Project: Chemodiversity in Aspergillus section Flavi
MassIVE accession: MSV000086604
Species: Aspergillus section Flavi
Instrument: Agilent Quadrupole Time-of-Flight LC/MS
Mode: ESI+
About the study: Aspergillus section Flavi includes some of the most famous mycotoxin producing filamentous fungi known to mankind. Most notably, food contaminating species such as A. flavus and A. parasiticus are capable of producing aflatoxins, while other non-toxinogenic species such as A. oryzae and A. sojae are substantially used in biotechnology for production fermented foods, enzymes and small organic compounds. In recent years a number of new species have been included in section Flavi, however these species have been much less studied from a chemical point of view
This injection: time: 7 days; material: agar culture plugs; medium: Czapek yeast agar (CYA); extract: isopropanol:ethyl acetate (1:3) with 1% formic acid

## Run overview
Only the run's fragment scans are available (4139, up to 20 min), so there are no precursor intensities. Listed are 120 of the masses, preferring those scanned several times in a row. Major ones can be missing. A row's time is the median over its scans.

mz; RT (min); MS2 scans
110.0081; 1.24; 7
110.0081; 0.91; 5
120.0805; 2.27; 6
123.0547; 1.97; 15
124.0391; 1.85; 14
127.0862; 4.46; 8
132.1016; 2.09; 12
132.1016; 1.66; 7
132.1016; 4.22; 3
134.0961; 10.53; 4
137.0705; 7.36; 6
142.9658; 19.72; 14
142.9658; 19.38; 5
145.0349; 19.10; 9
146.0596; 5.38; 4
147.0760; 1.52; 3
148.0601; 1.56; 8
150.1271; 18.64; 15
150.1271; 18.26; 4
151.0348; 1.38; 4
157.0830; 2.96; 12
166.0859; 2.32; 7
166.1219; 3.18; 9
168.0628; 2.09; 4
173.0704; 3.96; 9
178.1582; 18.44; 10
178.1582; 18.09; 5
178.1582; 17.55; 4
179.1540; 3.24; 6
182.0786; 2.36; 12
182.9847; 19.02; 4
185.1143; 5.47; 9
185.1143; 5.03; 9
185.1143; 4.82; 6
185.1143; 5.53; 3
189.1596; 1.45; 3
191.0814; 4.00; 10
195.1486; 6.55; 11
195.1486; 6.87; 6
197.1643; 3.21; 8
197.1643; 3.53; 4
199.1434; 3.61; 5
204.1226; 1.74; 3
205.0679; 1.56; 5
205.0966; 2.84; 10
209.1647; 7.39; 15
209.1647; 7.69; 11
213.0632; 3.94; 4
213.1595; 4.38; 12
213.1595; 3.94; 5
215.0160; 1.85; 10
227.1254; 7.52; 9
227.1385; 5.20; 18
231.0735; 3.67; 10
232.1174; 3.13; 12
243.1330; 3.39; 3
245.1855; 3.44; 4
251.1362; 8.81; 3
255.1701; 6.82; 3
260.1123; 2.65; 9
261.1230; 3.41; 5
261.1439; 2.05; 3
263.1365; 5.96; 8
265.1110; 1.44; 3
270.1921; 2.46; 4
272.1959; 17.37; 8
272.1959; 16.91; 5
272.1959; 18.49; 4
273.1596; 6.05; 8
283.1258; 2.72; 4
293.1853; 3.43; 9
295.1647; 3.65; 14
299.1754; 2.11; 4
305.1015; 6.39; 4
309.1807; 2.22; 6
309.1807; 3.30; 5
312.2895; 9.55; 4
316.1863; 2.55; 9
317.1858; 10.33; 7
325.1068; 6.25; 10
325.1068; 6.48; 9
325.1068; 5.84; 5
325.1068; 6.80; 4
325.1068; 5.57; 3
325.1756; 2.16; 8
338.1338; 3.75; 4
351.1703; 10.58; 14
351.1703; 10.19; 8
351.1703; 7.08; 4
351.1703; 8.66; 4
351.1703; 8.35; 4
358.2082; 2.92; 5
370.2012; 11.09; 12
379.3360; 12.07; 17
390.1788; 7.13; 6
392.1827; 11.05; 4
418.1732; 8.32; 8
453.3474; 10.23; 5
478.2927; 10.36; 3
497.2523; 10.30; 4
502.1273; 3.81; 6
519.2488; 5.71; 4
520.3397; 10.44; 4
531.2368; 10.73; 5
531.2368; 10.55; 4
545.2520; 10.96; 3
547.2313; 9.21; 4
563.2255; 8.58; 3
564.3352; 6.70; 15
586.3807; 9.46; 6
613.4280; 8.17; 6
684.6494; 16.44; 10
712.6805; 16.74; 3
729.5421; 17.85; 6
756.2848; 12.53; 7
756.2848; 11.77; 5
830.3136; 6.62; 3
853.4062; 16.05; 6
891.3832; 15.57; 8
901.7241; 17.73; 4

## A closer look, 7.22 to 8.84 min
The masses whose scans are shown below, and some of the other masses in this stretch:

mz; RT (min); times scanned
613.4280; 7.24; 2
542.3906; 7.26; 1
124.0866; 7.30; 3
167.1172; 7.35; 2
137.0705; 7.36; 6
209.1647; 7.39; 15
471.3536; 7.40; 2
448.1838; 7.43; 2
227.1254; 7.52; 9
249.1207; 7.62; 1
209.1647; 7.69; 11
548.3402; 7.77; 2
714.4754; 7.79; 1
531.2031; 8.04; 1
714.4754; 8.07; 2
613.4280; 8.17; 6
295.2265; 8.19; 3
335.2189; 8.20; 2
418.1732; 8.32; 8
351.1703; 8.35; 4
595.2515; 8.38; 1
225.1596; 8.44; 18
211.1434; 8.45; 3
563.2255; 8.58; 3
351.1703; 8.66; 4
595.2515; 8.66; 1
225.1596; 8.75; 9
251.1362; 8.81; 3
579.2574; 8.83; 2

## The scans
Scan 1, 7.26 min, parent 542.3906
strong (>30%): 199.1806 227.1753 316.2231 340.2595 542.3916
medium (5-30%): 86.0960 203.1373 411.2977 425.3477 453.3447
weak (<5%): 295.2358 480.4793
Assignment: Likely formula C27H51N5O6 ([M+H]+, ion C27H52N5O6+). Confidence 0.99.
Assigned peaks:
  86.0960: C5H12N+
  199.1806: C11H23N2O+
  227.1753: C12H23N2O2+
  316.2231: C15H30N3O4+
  340.2595: C18H34N3O3+
  425.3477: C23H45N4O3+
  542.3916: C27H52N5O6+ precursor

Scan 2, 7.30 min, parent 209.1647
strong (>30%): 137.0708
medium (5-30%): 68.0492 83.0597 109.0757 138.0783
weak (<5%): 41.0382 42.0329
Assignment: Likely formula C12H20N2O ([M+H]+, ion C12H21N2O+). Confidence 0.79. Likely class: Diazines.
Assigned peaks:
  41.0382: C3H5+
  42.0329: C2H4N+
  68.0492: C4H6N+
  83.0597: C4H7N2+
  109.0757: C6H9N2+
  137.0708: C7H9N2O+ loss of C5H12
  138.0783: C7H10N2O+•
Ranked candidates for C12H20N2O [M+H]+:
  Deoxyaspergillic acid, CCC(C)c1cnc(CC(C)C)c(=O)[nH]1 0.08
  5-sec-Butyl-2-isopropyl-3-methoxypyrazine, CCC(C)c1cnc(C(C)C)c(OC)n1 0.03
  5-Isobutyl-2-isopropyl-3-methoxypyrazine, COc1nc(CC(C)C)cnc1C(C)C 0.03
  not listed 0.86

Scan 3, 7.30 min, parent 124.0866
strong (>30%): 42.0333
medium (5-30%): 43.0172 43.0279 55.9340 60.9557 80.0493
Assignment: Likely formula C6H9N3 ([M+H]+, ion C6H10N3+). Confidence 0.87.
Assigned peaks:
  42.0333: C2H4N+ loss of C4H6N2
  80.0493: C5H6N+ loss of CH4N2
Ranked candidates for C6H9N3 [M+H]+:
  2-amino-4,6-dimethylpyrimidine, Cc1cc(C)nc(N)n1 0.28
  benzene-1,2,4-triamine, Nc1ccc(N)c(N)c1 0.04
  not listed 0.68

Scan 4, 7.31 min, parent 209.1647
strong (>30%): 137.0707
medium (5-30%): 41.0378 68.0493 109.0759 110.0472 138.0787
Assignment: Likely formula C12H20N2O ([M+H]+, ion C12H21N2O+). Confidence 0.80. Likely class: Diazines.
Assigned peaks:
  41.0378: C3H5+
  68.0493: C4H6N+
  109.0759: C6H9N2+
  137.0707: C7H9N2O+ loss of C5H12
  138.0787: C7H10N2O+•
Ranked candidates for C12H20N2O [M+H]+:
  Deoxyaspergillic acid, CCC(C)c1cnc(CC(C)C)c(=O)[nH]1 0.08
  5-sec-Butyl-2-isopropyl-3-methoxypyrazine, CCC(C)c1cnc(C(C)C)c(OC)n1 0.03
  5-Isobutyl-2-isopropyl-3-methoxypyrazine, COc1nc(CC(C)C)cnc1C(C)C 0.03
  not listed 0.86

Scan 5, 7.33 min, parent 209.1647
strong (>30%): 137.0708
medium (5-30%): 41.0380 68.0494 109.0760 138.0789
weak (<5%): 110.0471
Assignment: Likely formula C12H20N2O ([M+H]+, ion C12H21N2O+). Confidence 0.80. Likely class: Diazines.
Assigned peaks:
  41.0380: C3H5+
  68.0494: C4H6N+
  109.0760: C6H9N2+
  137.0708: C7H9N2O+ loss of C5H12
  138.0789: C7H10N2O+•
Ranked candidates for C12H20N2O [M+H]+:
  Deoxyaspergillic acid, CCC(C)c1cnc(CC(C)C)c(=O)[nH]1 0.08
  5-sec-Butyl-2-isopropyl-3-methoxypyrazine, CCC(C)c1cnc(C(C)C)c(OC)n1 0.03
  5-Isobutyl-2-isopropyl-3-methoxypyrazine, COc1nc(CC(C)C)cnc1C(C)C 0.03
  not listed 0.86

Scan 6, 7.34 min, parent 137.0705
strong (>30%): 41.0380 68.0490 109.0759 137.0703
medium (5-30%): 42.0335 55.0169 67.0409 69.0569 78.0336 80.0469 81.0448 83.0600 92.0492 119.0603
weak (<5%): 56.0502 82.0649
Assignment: The ion is C7H9N2O+. Confidence 0.99.
Assigned peaks:
  41.0380: C3H5+ loss of C4H4N2O
  42.0335: C2H4N+ loss of C5H5NO
  55.0169: C3H3O+ loss of C4H6N2
  56.0502: C3H6N+ loss of C4H3NO
  68.0490: C4H6N+ loss of C3H3NO
  78.0336: C5H4N+ loss of C2H5NO
  81.0448: C4H5N2+ loss of C3H4O
  82.0649: C5H8N+ loss of C2HNO
  83.0600: C4H7N2+ loss of C3H2O
  92.0492: C6H6N+ loss of CH3NO
  109.0759: C6H9N2+ loss of CO
  119.0603: C7H7N2+ loss of H2O
  137.0703: C7H9N2O+ precursor

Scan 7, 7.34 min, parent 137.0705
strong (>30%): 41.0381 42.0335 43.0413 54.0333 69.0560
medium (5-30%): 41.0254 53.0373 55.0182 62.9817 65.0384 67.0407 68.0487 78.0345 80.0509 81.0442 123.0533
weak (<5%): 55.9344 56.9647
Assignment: The ion is C7H9N2O+. A better scan would help confirm this. Confidence 0.97.
Assigned peaks:
  41.0381: C3H5+ loss of C4H4N2O
  42.0335: C2H4N+ loss of C5H5NO
  54.0333: C3H4N+ loss of C4H5NO
  55.0182: C3H3O+ loss of C4H6N2
  65.0384: C5H5+ loss of C2H4N2O
  68.0487: C4H6N+ loss of C3H3NO
  78.0345: C5H4N+ loss of C2H5NO
  81.0442: C4H5N2+ loss of C3H4O

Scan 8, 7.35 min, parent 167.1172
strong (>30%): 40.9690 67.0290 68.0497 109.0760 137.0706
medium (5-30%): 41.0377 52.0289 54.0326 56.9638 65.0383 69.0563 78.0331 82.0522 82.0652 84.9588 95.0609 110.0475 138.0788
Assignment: Tentative composition C9H15N2O+. May be an in-source fragment. Confidence 0.89.
Assigned peaks:
  41.0377: C3H5+
  65.0383: C5H5+
  67.0290: C3H3N2+
  68.0497: C4H6N+ loss of C5H9NO
  78.0331: C5H4N+ loss of C4H11NO
  82.0652: C5H8N+ loss of C4H7NO
  95.0609: C5H7N2+ loss of C4H8O
  109.0760: C6H9N2+ loss of C3H6O
  110.0475: C5H6N2O+•
  137.0706: C7H9N2O+ loss of C2H6
  138.0788: C7H10N2O+•

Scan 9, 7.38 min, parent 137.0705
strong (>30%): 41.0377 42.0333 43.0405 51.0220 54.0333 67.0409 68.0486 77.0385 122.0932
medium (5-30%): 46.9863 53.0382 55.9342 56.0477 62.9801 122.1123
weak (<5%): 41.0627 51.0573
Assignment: The ion is C7H9N2O+. A better scan would help confirm this. Confidence 0.97.
Assigned peaks:
  41.0377: C3H5+ loss of C4H4N2O
  42.0333: C2H4N+ loss of C5H5NO
  51.0220: C4H3+ loss of C3H6N2O
  53.0382: C4H5+ loss of C3H4N2O
  54.0333: C3H4N+ loss of C4H5NO
  68.0486: C4H6N+ loss of C3H3NO
  77.0385: C6H5+ loss of CH4N2O

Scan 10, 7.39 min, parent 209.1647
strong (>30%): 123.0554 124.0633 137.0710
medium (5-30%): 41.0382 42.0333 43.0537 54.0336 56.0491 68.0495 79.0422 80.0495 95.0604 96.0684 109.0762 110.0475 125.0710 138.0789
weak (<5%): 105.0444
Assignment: Likely formula C12H20N2O ([M+H]+, ion C12H21N2O+). Confidence 0.87.
Assigned peaks:
  41.0382: C3H5+
  42.0333: C2H4N+
  43.0537: C3H7+
  54.0336: C3H4N+
  56.0491: C3H6N+
  68.0495: C4H6N+
  80.0495: C5H6N+
  95.0604: C5H7N2+
  105.0444: C6H5N2+
  109.0762: C6H9N2+
  123.0554: C6H7N2O+ loss of C6H14
  124.0633: C6H8N2O+•
  125.0710: C6H9N2O+ loss of C6H12
  137.0710: C7H9N2O+ loss of C5H12
  138.0789: C7H10N2O+•
Ranked candidates for C12H20N2O [M+H]+:
  Flavacol, CC(C)Cc1cnc(CC(C)C)c(=O)[nH]1 0.23
  Deoxyaspergillic acid, CCC(C)c1cnc(CC(C)C)c(=O)[nH]1 0.05
  not listed 0.72

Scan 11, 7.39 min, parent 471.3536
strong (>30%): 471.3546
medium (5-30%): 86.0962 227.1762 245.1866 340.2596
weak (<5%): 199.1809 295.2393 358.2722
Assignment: Likely formula C24H46N4O5 ([M+H]+, ion C24H47N4O5+).

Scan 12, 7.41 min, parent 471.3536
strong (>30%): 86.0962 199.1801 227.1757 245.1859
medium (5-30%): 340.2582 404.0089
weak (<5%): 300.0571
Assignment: Likely formula C24H46N4O5 ([M+H]+, ion C24H47N4O5+). Confidence 0.97.
Assigned peaks:
  86.0962: C5H12N+
  199.1801: C11H23N2O+
  227.1757: C12H23N2O2+
  245.1859: C12H25N2O3+
  340.2582: C18H34N3O3+

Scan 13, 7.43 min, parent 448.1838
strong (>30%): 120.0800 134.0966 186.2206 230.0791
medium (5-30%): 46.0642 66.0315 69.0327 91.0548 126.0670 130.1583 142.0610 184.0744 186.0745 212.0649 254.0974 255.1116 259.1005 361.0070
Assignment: Low-mass fragments fit 142.0610 C5H8N3O2+, 134.0966 C9H12N+, 130.1583 C8H20N+, 120.0800 C8H10N+. Commonly read as 120.0800 (phenylalanine immonium), though other structures fit. Formula: undetermined. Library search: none.

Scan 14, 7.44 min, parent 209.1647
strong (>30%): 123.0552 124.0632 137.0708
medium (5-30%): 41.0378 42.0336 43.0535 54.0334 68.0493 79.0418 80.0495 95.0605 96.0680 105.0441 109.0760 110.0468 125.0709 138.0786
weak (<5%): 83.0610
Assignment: Likely formula C12H20N2O ([M+H]+, ion C12H21N2O+). Confidence 0.87.
Assigned peaks:
  41.0378: C3H5+
  42.0336: C2H4N+
  43.0535: C3H7+
  54.0334: C3H4N+
  68.0493: C4H6N+
  79.0418: C5H5N+•
  80.0495: C5H6N+
  83.0610: C4H7N2+
  95.0605: C5H7N2+
  105.0441: C6H5N2+
  109.0760: C6H9N2+
  123.0552: C6H7N2O+ loss of C6H14
  124.0632: C6H8N2O+•
  125.0709: C6H9N2O+ loss of C6H12
  137.0708: C7H9N2O+ loss of C5H12
  138.0786: C7H10N2O+•
Ranked candidates for C12H20N2O [M+H]+:
  Flavacol, CC(C)Cc1cnc(CC(C)C)c(=O)[nH]1 0.23
  Deoxyaspergillic acid, CCC(C)c1cnc(CC(C)C)c(=O)[nH]1 0.05
  not listed 0.72

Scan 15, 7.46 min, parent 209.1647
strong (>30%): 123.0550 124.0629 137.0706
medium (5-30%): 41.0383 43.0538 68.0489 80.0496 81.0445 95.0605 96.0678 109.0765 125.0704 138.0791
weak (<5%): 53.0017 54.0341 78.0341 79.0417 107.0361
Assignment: Likely formula C12H20N2O ([M+H]+, ion C12H21N2O+). Confidence 0.86.
Assigned peaks:
  41.0383: C3H5+
  43.0538: C3H7+
  53.0017: C3HO+
  54.0341: C3H4N+
  68.0489: C4H6N+
  78.0341: C5H4N+
  80.0496: C5H6N+
  81.0445: C4H5N2+
  95.0605: C5H7N2+
  109.0765: C6H9N2+
  123.0550: C6H7N2O+ loss of C6H14
  124.0629: C6H8N2O+•
  125.0704: C6H9N2O+ loss of C6H12
  137.0706: C7H9N2O+ loss of C5H12
Ranked candidates for C12H20N2O [M+H]+:
  Flavacol, CC(C)Cc1cnc(CC(C)C)c(=O)[nH]1 0.23
  Deoxyaspergillic acid, CCC(C)c1cnc(CC(C)C)c(=O)[nH]1 0.05
  not listed 0.72

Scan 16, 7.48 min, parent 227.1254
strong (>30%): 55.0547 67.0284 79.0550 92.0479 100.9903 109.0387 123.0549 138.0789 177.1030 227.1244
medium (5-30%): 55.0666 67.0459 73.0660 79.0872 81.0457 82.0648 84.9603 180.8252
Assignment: Low-mass fragments fit 82.0648 C5H8N+, 67.0284 C3H3N2+, 55.0547 C4H7+. Formula: undetermined. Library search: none.

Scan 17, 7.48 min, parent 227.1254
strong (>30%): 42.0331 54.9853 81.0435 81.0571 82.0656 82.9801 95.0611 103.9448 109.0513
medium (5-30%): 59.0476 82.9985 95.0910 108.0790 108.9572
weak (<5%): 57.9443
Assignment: Low-mass fragments fit 82.0656 C5H8N+, 42.0331 C2H4N+. Formula: undetermined. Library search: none.

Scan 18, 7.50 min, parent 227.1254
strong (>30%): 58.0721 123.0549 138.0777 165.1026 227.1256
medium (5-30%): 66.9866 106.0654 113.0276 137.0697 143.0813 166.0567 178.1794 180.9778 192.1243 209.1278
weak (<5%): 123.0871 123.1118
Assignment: Low-mass fragments fit 106.0654 C7H8N+. Formula: undetermined. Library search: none.

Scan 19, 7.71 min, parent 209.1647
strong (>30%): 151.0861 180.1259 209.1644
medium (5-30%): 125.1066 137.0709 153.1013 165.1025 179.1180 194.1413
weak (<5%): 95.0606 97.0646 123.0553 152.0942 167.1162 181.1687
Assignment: Likely formula C12H20N2O ([M+H]+, ion C12H21N2O+). Confidence 0.96. Likely class: Diazines.
Assigned peaks:
  95.0606: C5H7N2+
  97.0646: C6H9O+
  123.0553: C6H7N2O+ loss of C6H14
  125.1066: C7H13N2+ loss of C5H8O
  137.0709: C7H9N2O+ loss of C5H12
  151.0861: C8H11N2O+ loss of C4H10
  153.1013: C8H13N2O+ loss of C4H8
  165.1025: C9H13N2O+ loss of C3H8
  179.1180: C10H15N2O+ loss of C2H6
  180.1259: C10H16N2O+•
  181.1687: C11H21N2+ loss of CO
  194.1413: C11H18N2O+•
  209.1644: C12H21N2O+ precursor
Ranked candidates for C12H20N2O [M+H]+:
  3,6-Di-sec-butyl-2(1H)-pyrazinone, CCC(C)c1cnc(C(C)CC)c(=O)[nH]1 0.15
  5-sec-Butyl-2-isopropyl-3-methoxypyrazine, CCC(C)c1cnc(C(C)C)c(OC)n1 0.07
  Deoxyaspergillic acid, CCC(C)c1cnc(CC(C)C)c(=O)[nH]1 0.05
  5-Isobutyl-2-isopropyl-3-methoxypyrazine, COc1nc(CC(C)C)cnc1C(C)C 0.03
  not listed 0.70

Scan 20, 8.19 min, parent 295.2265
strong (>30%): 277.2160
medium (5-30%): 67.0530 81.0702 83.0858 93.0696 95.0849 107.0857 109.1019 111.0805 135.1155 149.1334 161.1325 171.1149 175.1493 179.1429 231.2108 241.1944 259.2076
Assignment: The ion is C18H31O3+. Confidence 1.00.
Assigned peaks:
  81.0702: C6H9+
  83.0858: C6H11+
  93.0696: C7H9+
  95.0849: C7H11+
  107.0857: C8H11+
  109.1019: C8H13+
  111.0805: C7H11O+
  135.1155: C10H15+
  161.1325: C12H17+
  179.1429: C12H19O+
  231.2108: C17H27+ loss of CH2O2 + H2O
  241.1944: C18H25+ loss of 3 H2O
  277.2160: C18H29O2+ loss of H2O

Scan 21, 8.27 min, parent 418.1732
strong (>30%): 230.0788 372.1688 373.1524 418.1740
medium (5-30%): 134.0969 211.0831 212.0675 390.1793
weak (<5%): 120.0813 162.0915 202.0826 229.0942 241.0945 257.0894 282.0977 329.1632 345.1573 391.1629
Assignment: Likely formula C22H25N3O4 ([M+Na]+, ion C22H25N3NaO4+). Confidence 0.96. Likely class: Carboxylic acids and derivatives.
Assigned peaks:
  120.0813: C8H10N+
  134.0969: C9H12N+
  162.0915: C10H12NO+
  211.0831: C11H12N2NaO+
  212.0675: C11H11NNaO2+
  229.0942: C11H14N2NaO2+
  230.0788: C11H13NNaO3+
  241.0945: C12H14N2NaO2+
  257.0894: C12H14N2NaO3+
  329.1632: C22H21N2O+
  345.1573: C20H22N2NaO2+ loss of C2H3NO2
  372.1688: C21H23N3NaO2+ loss of CH2O2
  373.1524: C21H22N2NaO3+ loss of CH3NO
  390.1793: C21H25N3NaO3+ loss of CO
  391.1629: C21H24N2NaO4+ loss of HCN
  418.1740: C22H25N3NaO4+ precursor

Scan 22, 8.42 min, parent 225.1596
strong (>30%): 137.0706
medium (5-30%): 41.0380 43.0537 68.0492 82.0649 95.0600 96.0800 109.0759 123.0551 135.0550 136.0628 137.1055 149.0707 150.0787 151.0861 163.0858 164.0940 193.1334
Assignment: Likely formula C12H20N2O2 ([M+H]+, ion C12H21N2O2+). Confidence 0.85.
Assigned peaks:
  41.0380: C3H5+
  43.0537: C3H7+
  68.0492: C4H6N+
  82.0649: C5H8N+
  95.0600: C5H7N2+
  96.0800: C6H10N+
  109.0759: C6H9N2+
  123.0551: C6H7N2O+
  136.0628: C7H8N2O+•
  137.0706: C7H9N2O+ loss of C5H12O
  150.0787: C8H10N2O+•
  151.0861: C8H11N2O+ loss of C4H10O
  163.0858: C9H11N2O+
  193.1334: C11H17N2O+ loss of CH4O
Ranked candidates for C12H20N2O2 [M+H]+:
  Aspergillic acid, CCC(C)c1cnc(CC(C)C)c(=O)n1O 0.50
  3,6-di(butan-2-yl)-1-hydroxypyrazin-2-one, CCC(C)c1ncc(C(C)CC)n(O)c1=O 0.09
  not listed 0.41

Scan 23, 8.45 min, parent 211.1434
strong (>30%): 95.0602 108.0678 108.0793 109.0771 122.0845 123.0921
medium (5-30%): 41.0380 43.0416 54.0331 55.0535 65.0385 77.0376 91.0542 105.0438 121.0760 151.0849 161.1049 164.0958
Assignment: Tentative composition C11H19N2O2+. Confidence 0.78.
Assigned peaks:
  41.0380: C3H5+
  54.0331: C3H4N+
  55.0535: C4H7+
  65.0385: C5H5+
  77.0376: C6H5+
  91.0542: C7H7+
  95.0602: C5H7N2+
  105.0438: C6H5N2+
  108.0678: C6H8N2+•
  121.0760: C7H9N2+ loss of C4H10O2
  122.0845: C7H10N2+•
  123.0921: C7H11N2+ loss of C4H8O2

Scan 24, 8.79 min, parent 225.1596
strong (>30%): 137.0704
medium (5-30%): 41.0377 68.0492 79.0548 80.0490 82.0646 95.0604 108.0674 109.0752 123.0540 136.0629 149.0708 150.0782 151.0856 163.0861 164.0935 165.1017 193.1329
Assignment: Likely formula C12H20N2O2 ([M+H]+, ion C12H21N2O2+). Confidence 0.85. Likely class: Diazines.
Assigned peaks:
  41.0377: C3H5+
  68.0492: C4H6N+
  79.0548: C6H7+
  80.0490: C5H6N+
  82.0646: C5H8N+
  95.0604: C5H7N2+
  108.0674: C6H8N2+•
  109.0752: C6H9N2+
  136.0629: C7H8N2O+•
  137.0704: C7H9N2O+ loss of C5H12O
  150.0782: C8H10N2O+•
  151.0856: C8H11N2O+ loss of C4H10O
  163.0861: C9H11N2O+
  164.0935: C9H12N2O+•
  165.1017: C9H13N2O+ loss of C3H8O
  193.1329: C11H17N2O+ loss of CH4O
Ranked candidates for C12H20N2O2 [M+H]+:
  Aspergillic acid, CCC(C)c1cnc(CC(C)C)c(=O)n1O 0.50
  3,6-di(butan-2-yl)-1-hydroxypyrazin-2-one, CCC(C)c1ncc(C(C)CC)n(O)c1=O 0.09
  not listed 0.41

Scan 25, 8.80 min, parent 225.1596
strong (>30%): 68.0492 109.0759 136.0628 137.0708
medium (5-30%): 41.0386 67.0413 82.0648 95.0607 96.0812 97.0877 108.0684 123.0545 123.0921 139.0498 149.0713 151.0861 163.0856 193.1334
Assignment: Likely formula C12H20N2O2 ([M+H]+, ion C12H21N2O2+). Confidence 0.84. Likely class: Diazines.
Assigned peaks:
  41.0386: C3H5+
  68.0492: C4H6N+
  82.0648: C5H8N+
  95.0607: C5H7N2+
  96.0812: C6H10N+
  108.0684: C6H8N2+•
  109.0759: C6H9N2+
  123.0545: C6H7N2O+
  123.0921: C7H11N2+
  136.0628: C7H8N2O+•
  137.0708: C7H9N2O+ loss of C5H12O
  139.0498: C6H7N2O2+ loss of C6H14
  151.0861: C8H11N2O+ loss of C4H10O
  163.0856: C9H11N2O+
  193.1334: C11H17N2O+ loss of CH4O
Ranked candidates for C12H20N2O2 [M+H]+:
  Aspergillic acid, CCC(C)c1cnc(CC(C)C)c(=O)n1O 0.50
  3,6-di(butan-2-yl)-1-hydroxypyrazin-2-one, CCC(C)c1ncc(C(C)CC)n(O)c1=O 0.09
  not listed 0.41

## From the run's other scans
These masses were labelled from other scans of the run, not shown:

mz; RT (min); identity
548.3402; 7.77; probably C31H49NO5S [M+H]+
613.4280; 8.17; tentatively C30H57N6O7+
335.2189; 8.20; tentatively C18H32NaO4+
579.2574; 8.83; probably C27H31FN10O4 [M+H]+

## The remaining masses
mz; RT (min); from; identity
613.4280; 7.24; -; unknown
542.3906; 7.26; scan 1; probably C27H51N5O6 [M+H]+
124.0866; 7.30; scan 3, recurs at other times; probably C6H9N3 [M+H]+ (perhaps background, or a peak's tail)
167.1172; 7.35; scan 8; tentatively C9H15N2O+
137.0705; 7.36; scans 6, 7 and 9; C7H9N2O+
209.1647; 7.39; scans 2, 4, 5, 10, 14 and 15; probably C12H20N2O [M+H]+
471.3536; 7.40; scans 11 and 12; probably C24H46N4O5 [M+H]+
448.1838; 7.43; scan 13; unknown
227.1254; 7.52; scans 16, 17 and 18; unknown
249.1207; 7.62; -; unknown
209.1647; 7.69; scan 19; probably C12H20N2O [M+H]+
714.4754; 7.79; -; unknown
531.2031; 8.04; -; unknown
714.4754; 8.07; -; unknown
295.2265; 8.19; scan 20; C18H31O3+
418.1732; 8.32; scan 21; probably C22H25N3O4 [M+Na]+
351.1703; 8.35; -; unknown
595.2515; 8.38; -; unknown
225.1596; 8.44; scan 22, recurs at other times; probably C12H20N2O2 [M+H]+ (perhaps background, or a peak's tail)
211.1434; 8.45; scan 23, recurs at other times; tentatively C11H19N2O2+ (perhaps background, or a peak's tail)
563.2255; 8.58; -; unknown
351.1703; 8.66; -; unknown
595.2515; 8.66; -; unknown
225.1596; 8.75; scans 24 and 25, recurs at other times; probably C12H20N2O2 [M+H]+ (perhaps background, or a peak's tail)
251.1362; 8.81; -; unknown